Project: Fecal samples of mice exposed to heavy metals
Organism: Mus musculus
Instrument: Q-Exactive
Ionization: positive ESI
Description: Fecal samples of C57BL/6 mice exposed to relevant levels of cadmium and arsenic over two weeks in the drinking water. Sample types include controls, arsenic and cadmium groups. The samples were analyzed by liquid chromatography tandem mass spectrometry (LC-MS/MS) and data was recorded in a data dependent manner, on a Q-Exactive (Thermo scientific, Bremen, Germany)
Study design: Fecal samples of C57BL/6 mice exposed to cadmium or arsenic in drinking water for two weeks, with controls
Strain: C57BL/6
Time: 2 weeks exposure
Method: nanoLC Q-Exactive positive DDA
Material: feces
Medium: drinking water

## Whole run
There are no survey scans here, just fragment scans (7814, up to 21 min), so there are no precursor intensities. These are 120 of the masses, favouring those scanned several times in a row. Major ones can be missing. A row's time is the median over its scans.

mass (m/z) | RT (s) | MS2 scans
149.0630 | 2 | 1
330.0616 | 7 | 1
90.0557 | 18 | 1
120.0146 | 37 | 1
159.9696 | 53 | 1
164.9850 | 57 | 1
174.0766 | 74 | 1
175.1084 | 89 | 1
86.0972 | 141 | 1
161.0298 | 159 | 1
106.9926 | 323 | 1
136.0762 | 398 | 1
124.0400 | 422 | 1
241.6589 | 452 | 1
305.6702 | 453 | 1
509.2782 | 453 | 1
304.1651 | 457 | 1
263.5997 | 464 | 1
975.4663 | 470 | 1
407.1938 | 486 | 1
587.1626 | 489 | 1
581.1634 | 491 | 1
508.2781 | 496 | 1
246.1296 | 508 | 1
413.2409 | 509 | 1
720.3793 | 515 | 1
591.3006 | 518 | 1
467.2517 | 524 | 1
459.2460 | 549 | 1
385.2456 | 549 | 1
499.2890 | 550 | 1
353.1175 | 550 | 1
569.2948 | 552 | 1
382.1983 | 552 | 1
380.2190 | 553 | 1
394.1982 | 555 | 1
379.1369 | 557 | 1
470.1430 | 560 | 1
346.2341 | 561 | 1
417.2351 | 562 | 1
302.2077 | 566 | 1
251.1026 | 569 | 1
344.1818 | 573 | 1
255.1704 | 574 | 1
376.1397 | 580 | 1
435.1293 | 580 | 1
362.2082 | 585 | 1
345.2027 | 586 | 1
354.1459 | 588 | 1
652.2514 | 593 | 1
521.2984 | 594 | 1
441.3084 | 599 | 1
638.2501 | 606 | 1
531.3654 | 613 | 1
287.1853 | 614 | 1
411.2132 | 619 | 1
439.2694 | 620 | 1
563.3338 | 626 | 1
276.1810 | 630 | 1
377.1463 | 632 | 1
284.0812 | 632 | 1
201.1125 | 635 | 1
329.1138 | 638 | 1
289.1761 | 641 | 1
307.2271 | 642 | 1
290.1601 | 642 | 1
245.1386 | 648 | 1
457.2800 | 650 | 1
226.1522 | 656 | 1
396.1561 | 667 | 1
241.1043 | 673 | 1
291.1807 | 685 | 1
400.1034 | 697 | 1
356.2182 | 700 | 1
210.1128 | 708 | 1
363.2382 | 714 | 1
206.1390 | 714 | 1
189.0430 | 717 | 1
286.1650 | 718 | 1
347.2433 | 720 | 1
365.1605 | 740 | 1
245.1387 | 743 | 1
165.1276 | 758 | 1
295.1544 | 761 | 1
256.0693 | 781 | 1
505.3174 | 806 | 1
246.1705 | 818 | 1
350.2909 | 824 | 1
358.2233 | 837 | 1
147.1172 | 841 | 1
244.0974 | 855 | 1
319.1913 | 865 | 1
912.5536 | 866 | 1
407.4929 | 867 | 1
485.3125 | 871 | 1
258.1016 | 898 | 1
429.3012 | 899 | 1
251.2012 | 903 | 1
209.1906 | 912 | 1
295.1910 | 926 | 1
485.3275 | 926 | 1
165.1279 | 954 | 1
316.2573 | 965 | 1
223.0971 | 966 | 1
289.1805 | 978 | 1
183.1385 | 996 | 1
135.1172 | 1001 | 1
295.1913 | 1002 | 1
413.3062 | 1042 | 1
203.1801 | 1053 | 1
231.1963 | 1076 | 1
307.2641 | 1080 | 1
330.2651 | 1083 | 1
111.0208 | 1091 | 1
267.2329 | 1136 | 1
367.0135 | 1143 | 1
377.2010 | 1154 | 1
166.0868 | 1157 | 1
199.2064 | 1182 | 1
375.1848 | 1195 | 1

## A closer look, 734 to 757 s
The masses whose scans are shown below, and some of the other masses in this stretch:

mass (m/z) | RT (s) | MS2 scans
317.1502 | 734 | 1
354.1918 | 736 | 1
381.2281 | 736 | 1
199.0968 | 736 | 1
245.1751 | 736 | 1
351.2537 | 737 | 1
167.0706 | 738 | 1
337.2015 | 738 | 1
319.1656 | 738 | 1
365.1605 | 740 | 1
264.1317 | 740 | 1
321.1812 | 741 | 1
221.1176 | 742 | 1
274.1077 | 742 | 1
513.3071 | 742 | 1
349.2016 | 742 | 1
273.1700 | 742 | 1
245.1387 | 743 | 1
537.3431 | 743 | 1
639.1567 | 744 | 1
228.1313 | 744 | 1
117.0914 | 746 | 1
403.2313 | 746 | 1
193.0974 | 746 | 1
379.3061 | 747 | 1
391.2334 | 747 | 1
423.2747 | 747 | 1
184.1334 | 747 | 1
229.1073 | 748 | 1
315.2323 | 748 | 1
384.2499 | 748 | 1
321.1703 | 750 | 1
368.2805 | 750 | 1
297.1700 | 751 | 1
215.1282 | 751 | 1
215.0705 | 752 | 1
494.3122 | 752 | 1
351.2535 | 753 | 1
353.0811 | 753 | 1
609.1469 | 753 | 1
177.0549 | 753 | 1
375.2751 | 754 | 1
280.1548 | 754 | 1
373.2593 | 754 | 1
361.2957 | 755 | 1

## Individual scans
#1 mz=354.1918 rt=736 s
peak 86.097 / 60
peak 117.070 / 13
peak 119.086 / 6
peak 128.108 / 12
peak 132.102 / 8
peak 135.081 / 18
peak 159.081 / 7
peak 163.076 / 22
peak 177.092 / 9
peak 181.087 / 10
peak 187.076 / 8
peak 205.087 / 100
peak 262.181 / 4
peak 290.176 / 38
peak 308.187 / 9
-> Tentatively CCC(C)C(NC(=O)CC1CCC(=O)C1CC=CCC(=O)O)C(=O)O or a related isomer (C18H27NO6, [M+H]+). Class: Carboxylic acids and derivatives.
Peaks:
  m/z 86.097 C5H12N+
  m/z 117.070 C9H9+
  m/z 119.086 C9H11+
  m/z 128.108 C7H14NO+
  m/z 132.102 C6H14NO2+
  m/z 135.081 C9H11O+
  m/z 159.081 C11H11O+
  m/z 163.076 C10H11O2+
  m/z 177.092 C11H13O2+
  m/z 181.087 C10H13O3+
  m/z 187.076 C12H11O2+
  m/z 205.087 C12H13O3+
  m/z 262.181 C16H24NO2+ (loss of C2H4O4)
  m/z 290.176 C17H24NO3+ (loss of CH2O2 + H2O)
  m/z 308.187 C17H26NO4+ (loss of CH2O2)
Structure candidates for C18H27NO6 [M+H]+, most likely first:
  CCC(C)C(NC(=O)CC1CCC(=O)C1CC=CCC(=O)O)C(=O)O, p=0.21
  not listed, p=0.79

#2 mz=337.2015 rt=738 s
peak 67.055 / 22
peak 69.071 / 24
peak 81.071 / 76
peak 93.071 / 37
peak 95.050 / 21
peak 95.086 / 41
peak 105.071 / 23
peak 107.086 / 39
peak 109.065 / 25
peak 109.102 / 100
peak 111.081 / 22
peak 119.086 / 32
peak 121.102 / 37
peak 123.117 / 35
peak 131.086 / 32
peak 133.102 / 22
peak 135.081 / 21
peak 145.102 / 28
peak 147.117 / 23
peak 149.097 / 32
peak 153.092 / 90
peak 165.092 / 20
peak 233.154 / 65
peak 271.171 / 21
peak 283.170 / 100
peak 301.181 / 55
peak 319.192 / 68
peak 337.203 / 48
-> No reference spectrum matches. No confident formula. Precursor loses H2O to 319.192, 2 H2O to 301.181, 3 H2O to 283.170. By mass alone: 147.117 C11H15+, 145.102 C11H13+, 133.102 C10H13+, 131.086 C10H11+, 123.117 C9H15+, 121.102 C9H13+, 119.086 C9H11+, 111.081 C7H11O+, 109.102 C8H13+, 109.065 C7H9O+, 107.086 C8H11+, 105.071 C8H9+, 95.086 C7H11+, 95.050 C6H7O+, 93.071 C7H9+, 81.071 C6H9+, 69.071 C5H9+, 67.055 C5H7+.

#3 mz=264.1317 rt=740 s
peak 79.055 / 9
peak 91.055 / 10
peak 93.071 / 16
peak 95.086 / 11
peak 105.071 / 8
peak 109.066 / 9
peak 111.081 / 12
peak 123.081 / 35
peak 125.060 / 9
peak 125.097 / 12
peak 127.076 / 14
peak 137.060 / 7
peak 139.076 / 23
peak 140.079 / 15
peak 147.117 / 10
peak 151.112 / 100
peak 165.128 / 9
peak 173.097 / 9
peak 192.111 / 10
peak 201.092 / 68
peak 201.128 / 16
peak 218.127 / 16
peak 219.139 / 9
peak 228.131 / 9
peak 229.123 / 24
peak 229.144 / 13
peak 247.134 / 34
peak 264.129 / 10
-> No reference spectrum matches. No confident formula. Precursor loses CH2O2 to 218.127. By mass alone: 111.081 C7H11O+, 109.066 C7H9O+, 105.071 C8H9+, 95.086 C7H11+, 93.071 C7H9+, 91.055 C7H7+, 79.055 C6H7+.

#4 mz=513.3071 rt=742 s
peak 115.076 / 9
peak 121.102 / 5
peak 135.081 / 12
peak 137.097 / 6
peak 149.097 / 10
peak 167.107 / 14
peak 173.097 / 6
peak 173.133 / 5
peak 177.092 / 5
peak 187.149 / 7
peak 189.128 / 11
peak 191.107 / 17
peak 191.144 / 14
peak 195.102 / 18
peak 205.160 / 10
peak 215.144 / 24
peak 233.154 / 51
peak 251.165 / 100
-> Best ion formula, uncertain: C27H45O9+.
Peaks:
  m/z 115.076 C6H11O2+
  m/z 121.102 C9H13+
  m/z 135.081 C9H11O+
  m/z 137.097 C9H13O+
  m/z 149.097 C10H13O+
  m/z 167.107 C10H15O2+
  m/z 173.097 C12H13O+
  m/z 173.133 C13H17+
  m/z 177.092 C11H13O2+
  m/z 187.149 C14H19+
  m/z 189.128 C13H17O+
  m/z 191.107 C12H15O2+
  m/z 191.144 C13H19O+
  m/z 195.102 C11H15O3+
  m/z 205.160 C14H21O+
  m/z 215.144 C15H19O+
  m/z 233.154 C15H21O2+
  m/z 251.165 C15H23O3+

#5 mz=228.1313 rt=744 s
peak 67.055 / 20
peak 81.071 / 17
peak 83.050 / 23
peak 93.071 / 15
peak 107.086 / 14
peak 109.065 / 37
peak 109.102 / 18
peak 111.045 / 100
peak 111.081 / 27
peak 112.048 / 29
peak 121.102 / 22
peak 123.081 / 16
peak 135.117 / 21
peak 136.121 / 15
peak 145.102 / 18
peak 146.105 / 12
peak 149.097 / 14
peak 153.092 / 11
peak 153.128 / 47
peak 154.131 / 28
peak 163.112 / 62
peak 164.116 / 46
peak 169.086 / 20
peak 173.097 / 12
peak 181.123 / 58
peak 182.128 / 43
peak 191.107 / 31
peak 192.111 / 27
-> C12H19O4+; most likely C12H18O4 as [M+H]+. No structure assigned. What was isolated is the M+1 isotope of that ion.

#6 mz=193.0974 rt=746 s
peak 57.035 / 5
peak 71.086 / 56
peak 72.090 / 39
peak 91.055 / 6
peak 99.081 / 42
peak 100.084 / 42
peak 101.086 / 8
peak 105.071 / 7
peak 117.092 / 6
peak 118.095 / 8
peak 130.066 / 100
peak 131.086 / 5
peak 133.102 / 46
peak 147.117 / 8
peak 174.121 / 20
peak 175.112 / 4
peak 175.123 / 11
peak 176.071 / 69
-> The ion is C10H13N2O2+.

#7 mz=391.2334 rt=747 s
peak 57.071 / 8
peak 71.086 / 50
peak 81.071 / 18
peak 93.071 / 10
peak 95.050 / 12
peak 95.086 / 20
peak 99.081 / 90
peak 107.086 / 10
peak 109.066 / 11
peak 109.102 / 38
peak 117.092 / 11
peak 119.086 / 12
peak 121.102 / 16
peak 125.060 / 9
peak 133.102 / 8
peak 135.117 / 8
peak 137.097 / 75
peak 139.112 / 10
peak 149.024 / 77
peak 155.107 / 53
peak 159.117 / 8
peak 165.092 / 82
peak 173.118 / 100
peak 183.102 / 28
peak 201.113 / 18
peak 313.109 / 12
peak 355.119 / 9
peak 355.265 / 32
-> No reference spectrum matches. Ranked ion formulas (unconfirmed): C19H35O8+ 0.79. If right, neutral C19H34O8, [M+H]+. Under C19H35O8+: assigned product ions: 201.113 C10H17O4+, 183.102 C10H15O3+, 173.118 C9H17O3+, 165.092 C10H13O2+, 159.117 C12H15+, 155.107 C9H15O2+, 149.024 C8H5O3+, 139.112 C9H15O+, 137.097 C9H13O+, 135.117 C10H15+, 133.102 C10H13+, 125.060 C7H9O2+, 121.102 C9H13+, 119.086 C9H11+, 117.092 C6H13O2+, 109.102 C8H13+, 109.066 C7H9O+, 107.086 C8H11+, 99.081 C6H11O+, 95.086 C7H11+, 95.050 C6H7O+, 93.071 C7H9+, 81.071 C6H9+, 71.086 C5H11+, 57.071 C4H9+.

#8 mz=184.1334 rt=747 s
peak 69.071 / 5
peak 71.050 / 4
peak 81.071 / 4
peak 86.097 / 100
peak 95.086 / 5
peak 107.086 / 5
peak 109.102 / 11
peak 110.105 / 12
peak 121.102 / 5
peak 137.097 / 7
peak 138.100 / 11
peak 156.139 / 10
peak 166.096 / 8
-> C10H18NO2+; most likely C10H17NO2 as [M+H]+. No structure assigned.
Peaks:
  m/z 69.071 C5H9+
  m/z 71.050 C4H7O+
  m/z 81.071 C6H9+
  m/z 86.097 C5H12N+ (loss of C5H6O2)
  m/z 95.086 C7H11+ (loss of C3H7NO2)
  m/z 107.086 C8H11+ (loss of C2H7NO2)
  m/z 109.102 C8H13+ (loss of C2H5NO2)
  m/z 121.102 C9H13+ (loss of CH5NO2)
  m/z 137.097 C9H13O+ (loss of CH5NO)
  m/z 156.139 C9H18NO+ (loss of CO)

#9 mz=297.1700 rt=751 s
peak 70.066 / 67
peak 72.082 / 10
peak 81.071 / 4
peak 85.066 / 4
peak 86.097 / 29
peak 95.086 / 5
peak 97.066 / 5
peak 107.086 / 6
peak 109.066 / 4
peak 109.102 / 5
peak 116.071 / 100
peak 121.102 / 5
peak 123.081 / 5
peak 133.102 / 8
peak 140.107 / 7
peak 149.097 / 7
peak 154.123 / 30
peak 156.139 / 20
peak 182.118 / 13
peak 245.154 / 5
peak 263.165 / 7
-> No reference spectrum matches. No confident formula. By mass alone: 133.102 C10H13+, 116.071 C5H10NO2+, 107.086 C8H11+, 95.086 C7H11+, 86.097 C5H12N+, 72.082 C4H10N+, 70.066 C4H8N+. Possible markers: 86.097 (leucine or isoleucine immonium), 70.066 (proline immonium).

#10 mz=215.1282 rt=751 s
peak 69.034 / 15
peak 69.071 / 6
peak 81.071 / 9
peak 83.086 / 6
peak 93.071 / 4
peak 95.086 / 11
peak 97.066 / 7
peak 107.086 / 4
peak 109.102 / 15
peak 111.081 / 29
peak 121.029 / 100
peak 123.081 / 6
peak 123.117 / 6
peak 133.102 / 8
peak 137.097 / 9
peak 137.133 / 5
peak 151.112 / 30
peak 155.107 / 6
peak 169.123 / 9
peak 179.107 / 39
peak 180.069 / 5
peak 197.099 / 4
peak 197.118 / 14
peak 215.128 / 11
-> C11H19O4+; most likely C11H18O4 as [M+H]+. No structure assigned.
Peaks:
  m/z 69.034 C4H5O+
  m/z 69.071 C5H9+
  m/z 81.071 C6H9+
  m/z 83.086 C6H11+
  m/z 93.071 C7H9+
  m/z 95.086 C7H11+
  m/z 97.066 C6H9O+
  m/z 107.086 C8H11+
  m/z 109.102 C8H13+
  m/z 111.081 C7H11O+
  m/z 123.081 C8H11O+ (loss of C3H8O3)
  m/z 123.117 C9H15+ (loss of C2H4O4)
  m/z 133.102 C10H13+
  m/z 137.097 C9H13O+ (loss of C2H6O3)
  m/z 137.133 C10H17+ (loss of CH2O4)
  m/z 151.112 C10H15O+ (loss of CH2O2 + H2O)
  m/z 155.107 C9H15O2+ (loss of C2H4O2)
  m/z 169.123 C10H17O2+ (loss of CH2O2)
  m/z 179.107 C11H15O2+ (loss of 2 H2O)
  m/z 197.118 C11H17O3+ (loss of H2O)
  m/z 215.128 C11H19O4+ (precursor)

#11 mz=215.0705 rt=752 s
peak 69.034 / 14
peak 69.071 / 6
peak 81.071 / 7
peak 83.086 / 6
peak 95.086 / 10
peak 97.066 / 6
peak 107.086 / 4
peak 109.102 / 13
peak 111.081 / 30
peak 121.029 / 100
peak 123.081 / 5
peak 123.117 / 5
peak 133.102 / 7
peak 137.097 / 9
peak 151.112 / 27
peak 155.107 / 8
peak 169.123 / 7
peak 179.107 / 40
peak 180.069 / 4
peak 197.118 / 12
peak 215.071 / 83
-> C13H11O3+; most likely C13H10O3 as [M+H]+. No structure assigned.

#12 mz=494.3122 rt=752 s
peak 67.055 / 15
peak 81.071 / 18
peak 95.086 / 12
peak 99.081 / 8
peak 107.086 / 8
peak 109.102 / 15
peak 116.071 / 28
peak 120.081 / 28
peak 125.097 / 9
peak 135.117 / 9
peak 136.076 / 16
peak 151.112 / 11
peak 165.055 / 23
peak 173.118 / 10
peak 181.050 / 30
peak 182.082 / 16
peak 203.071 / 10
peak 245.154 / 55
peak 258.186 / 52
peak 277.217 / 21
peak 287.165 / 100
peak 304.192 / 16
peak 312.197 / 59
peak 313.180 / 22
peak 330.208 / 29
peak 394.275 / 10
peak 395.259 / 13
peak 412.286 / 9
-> C27H44NO7+; most likely C27H43NO7 as [M+H]+. No structure assigned.
Peaks:
  m/z 67.055 C5H7+
  m/z 81.071 C6H9+
  m/z 95.086 C7H11+
  m/z 99.081 C6H11O+
  m/z 107.086 C8H11+
  m/z 109.102 C8H13+
  m/z 116.071 C5H10NO2+
  m/z 120.081 C8H10N+
  m/z 125.097 C8H13O+
  m/z 135.117 C10H15+
  m/z 136.076 C8H10NO+
  m/z 151.112 C10H15O+
  m/z 165.055 C9H9O3+
  m/z 173.118 C9H17O3+
  m/z 181.050 C9H9O4+
  m/z 182.082 C9H12NO3+
  m/z 203.071 C12H11O3+
  m/z 245.154 C16H21O2+
  m/z 258.186 C17H24NO+
  m/z 277.217 C18H29O2+
  m/z 287.165 C18H23O3+
  m/z 304.192 C18H26NO3+
  m/z 330.208 C20H28NO3+
  m/z 394.275 C26H36NO2+
  m/z 395.259 C26H35O3+
  m/z 412.286 C26H38NO3+

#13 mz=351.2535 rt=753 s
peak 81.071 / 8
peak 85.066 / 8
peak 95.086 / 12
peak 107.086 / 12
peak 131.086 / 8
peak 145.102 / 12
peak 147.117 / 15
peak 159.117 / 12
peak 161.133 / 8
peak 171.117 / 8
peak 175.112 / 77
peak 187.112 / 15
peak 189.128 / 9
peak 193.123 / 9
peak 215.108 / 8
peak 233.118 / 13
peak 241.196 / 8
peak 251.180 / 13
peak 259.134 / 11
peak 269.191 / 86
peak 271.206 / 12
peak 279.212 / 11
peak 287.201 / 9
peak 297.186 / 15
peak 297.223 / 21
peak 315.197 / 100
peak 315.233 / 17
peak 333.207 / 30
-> C21H35O4+; most likely C21H34O4 as [M+H]+. No structure assigned.
Peaks:
  m/z 81.071 C6H9+
  m/z 85.066 C5H9O+
  m/z 95.086 C7H11+
  m/z 107.086 C8H11+
  m/z 131.086 C10H11+
  m/z 145.102 C11H13+
  m/z 147.117 C11H15+
  m/z 159.117 C12H15+
  m/z 161.133 C12H17+
  m/z 171.117 C13H15+
  m/z 175.112 C12H15O+
  m/z 187.112 C13H15O+
  m/z 189.128 C13H17O+
  m/z 193.123 C12H17O2+
  m/z 241.196 C18H25+
  m/z 251.180 C19H23+
  m/z 269.191 C19H25O+
  m/z 271.206 C19H27O+
  m/z 279.212 C21H27+
  m/z 287.201 C19H27O2+
  m/z 297.223 C21H29O+ (loss of 3 H2O)
  m/z 315.233 C21H31O2+ (loss of 2 H2O)
Structure candidates for C21H34O4 [M+H]+, most likely first:
  Tetrahydrocorticosterone, CC12CC(O)C3C(CCC4CC(O)CCC43C)C1CCC2C(=O)CO, p=0.06
  Pregnanetriolone, CC(O)C1(O)CCC2C3CCC4CC(O)CCC4(C)C3C(=O)CC21C, p=0.06
  not listed, p=0.88

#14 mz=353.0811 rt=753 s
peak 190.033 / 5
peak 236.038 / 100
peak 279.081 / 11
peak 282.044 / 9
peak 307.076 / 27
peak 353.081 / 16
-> C15H17N2O6S+; most likely C15H16N2O6S as [M+H]+. No structure assigned.
Peaks:
  m/z 190.033 C10H8NOS+
  m/z 236.038 C11H10NO3S+
  m/z 279.081 C13H15N2O3S+ (loss of C2H2O3)
  m/z 282.044 C12H12NO5S+ (loss of C3H5NO)
  m/z 307.076 C14H15N2O4S+ (loss of CH2O2)
  m/z 353.081 C15H17N2O6S+ (precursor)

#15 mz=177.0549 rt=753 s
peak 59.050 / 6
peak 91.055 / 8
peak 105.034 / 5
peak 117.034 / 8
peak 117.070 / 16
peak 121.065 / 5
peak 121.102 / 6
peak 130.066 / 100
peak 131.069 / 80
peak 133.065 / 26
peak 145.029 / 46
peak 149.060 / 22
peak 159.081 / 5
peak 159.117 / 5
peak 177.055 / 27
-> Best ion formula, uncertain: C10H9O3+.

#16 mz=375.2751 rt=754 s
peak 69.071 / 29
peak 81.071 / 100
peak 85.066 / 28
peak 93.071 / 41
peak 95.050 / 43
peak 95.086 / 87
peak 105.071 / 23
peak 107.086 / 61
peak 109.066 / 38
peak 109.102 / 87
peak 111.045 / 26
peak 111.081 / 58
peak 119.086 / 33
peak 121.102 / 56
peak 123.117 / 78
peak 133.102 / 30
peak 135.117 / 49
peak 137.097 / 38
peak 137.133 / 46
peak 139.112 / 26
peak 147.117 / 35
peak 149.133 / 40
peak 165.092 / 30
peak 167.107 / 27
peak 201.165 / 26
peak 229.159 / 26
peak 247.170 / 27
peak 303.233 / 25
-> C20H39O6+; most likely C20H38O6 as [M+H]+. No structure assigned.
Peaks:
  m/z 69.071 C5H9+
  m/z 81.071 C6H9+
  m/z 85.066 C5H9O+
  m/z 93.071 C7H9+
  m/z 95.050 C6H7O+
  m/z 95.086 C7H11+
  m/z 105.071 C8H9+
  m/z 107.086 C8H11+
  m/z 109.066 C7H9O+
  m/z 109.102 C8H13+
  m/z 111.045 C6H7O2+
  m/z 111.081 C7H11O+
  m/z 119.086 C9H11+
  m/z 121.102 C9H13+
  m/z 123.117 C9H15+
  m/z 133.102 C10H13+
  m/z 135.117 C10H15+
  m/z 137.097 C9H13O+
  m/z 137.133 C10H17+
  m/z 139.112 C9H15O+
  m/z 147.117 C11H15+
  m/z 149.133 C11H17+
  m/z 165.092 C10H13O2+
  m/z 167.107 C10H15O2+
  m/z 201.165 C15H21+
  m/z 303.233 C20H31O2+

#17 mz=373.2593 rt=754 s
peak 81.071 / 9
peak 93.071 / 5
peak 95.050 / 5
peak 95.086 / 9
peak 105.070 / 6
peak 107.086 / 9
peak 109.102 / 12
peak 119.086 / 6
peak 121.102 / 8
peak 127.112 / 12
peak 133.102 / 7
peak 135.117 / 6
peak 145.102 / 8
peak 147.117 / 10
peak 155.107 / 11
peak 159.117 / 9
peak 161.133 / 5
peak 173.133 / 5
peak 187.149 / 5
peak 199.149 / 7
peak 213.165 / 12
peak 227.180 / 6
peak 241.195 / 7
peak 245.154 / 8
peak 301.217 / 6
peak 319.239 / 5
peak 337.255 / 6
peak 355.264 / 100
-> Best ion formula, uncertain: C20H37O6+. This scan alone may not settle the call. Much of the strong signal is not assigned to this ion.

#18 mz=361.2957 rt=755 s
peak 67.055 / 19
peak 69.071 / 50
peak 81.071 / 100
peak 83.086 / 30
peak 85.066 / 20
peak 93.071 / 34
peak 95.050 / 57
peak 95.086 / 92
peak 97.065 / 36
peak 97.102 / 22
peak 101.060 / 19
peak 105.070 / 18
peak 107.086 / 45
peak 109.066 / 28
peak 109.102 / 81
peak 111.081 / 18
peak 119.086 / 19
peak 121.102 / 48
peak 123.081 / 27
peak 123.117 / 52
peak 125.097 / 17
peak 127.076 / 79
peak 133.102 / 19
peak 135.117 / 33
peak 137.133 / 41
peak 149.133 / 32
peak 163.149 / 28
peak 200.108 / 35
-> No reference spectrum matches. No confident formula. By mass alone: 149.133 C11H17+, 137.133 C10H17+, 135.117 C10H15+, 133.102 C10H13+, 125.097 C8H13O+, 123.117 C9H15+, 121.102 C9H13+, 119.086 C9H11+, 111.081 C7H11O+, 109.102 C8H13+, 109.066 C7H9O+, 107.086 C8H11+, 105.070 C8H9+, 101.060 C5H9O2+, 97.102 C7H13+, 97.065 C6H9O+, 95.086 C7H11+, 95.050 C6H7O+, 93.071 C7H9+, 85.066 C5H9O+, 83.086 C6H11+, 81.071 C6H9+, 69.071 C5H9+, 67.055 C5H7+.

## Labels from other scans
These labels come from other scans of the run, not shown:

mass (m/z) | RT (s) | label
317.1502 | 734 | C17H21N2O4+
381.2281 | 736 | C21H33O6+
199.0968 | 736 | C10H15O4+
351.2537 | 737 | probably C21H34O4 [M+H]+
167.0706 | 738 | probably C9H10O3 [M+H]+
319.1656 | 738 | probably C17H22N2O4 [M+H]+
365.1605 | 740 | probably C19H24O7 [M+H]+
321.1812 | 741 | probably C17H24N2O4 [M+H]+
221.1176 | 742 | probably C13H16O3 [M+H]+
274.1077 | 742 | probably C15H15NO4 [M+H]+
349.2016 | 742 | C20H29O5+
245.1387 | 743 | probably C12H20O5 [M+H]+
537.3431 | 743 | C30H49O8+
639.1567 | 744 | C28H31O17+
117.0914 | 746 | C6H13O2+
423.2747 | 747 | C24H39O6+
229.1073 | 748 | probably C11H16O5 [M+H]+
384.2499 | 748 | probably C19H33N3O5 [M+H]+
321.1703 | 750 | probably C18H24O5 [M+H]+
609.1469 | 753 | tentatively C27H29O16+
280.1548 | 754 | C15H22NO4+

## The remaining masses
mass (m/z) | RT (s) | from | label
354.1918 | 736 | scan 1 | tentatively CCC(C)C(NC(=O)CC1CCC(=O)C1CC=CCC(=O)O)C(=O)O or an isomer, C18H27NO6 [M+H]+
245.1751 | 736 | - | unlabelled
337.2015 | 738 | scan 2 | unlabelled
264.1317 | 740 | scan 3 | unlabelled
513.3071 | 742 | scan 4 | tentatively C27H45O9+
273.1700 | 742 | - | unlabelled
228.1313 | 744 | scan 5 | perhaps an isotope peak of C12H19O4+
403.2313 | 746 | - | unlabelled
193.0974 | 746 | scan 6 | probably C10H13N2O2+
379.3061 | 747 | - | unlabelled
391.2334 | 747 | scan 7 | unlabelled
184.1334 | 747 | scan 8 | probably C10H17NO2 [M+H]+
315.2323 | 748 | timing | probably [M+H-2H2O]+ of the molecule that gives 351.2535 (C21H34O4)
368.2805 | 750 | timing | probably [M+NH4]+ of the molecule that gives 351.2535 (C21H34O4)
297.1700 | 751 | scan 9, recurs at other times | unlabelled (perhaps background, or a peak's tail)
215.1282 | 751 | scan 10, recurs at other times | probably C11H18O4 [M+H]+ (perhaps background, or a peak's tail)
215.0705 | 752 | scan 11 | probably C13H10O3 [M+H]+
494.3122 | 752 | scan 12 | probably C27H43NO7 [M+H]+
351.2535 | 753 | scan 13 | probably C21H34O4 [M+H]+
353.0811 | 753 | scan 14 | probably C15H16N2O6S [M+H]+
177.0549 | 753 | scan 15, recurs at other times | tentatively C10H9O3+ (perhaps background, or a peak's tail)
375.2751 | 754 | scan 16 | probably C20H38O6 [M+H]+
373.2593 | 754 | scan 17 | tentatively C20H37O6+ (the spectrum may be mixed)
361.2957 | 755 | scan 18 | unlabelled

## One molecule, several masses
- At 753 s, 3 masses probably come from one molecule, C21H34O4: 351.2535 [M+H]+, 368.2805 [M+NH4]+ and 315.2323 [M+H-2H2O]+.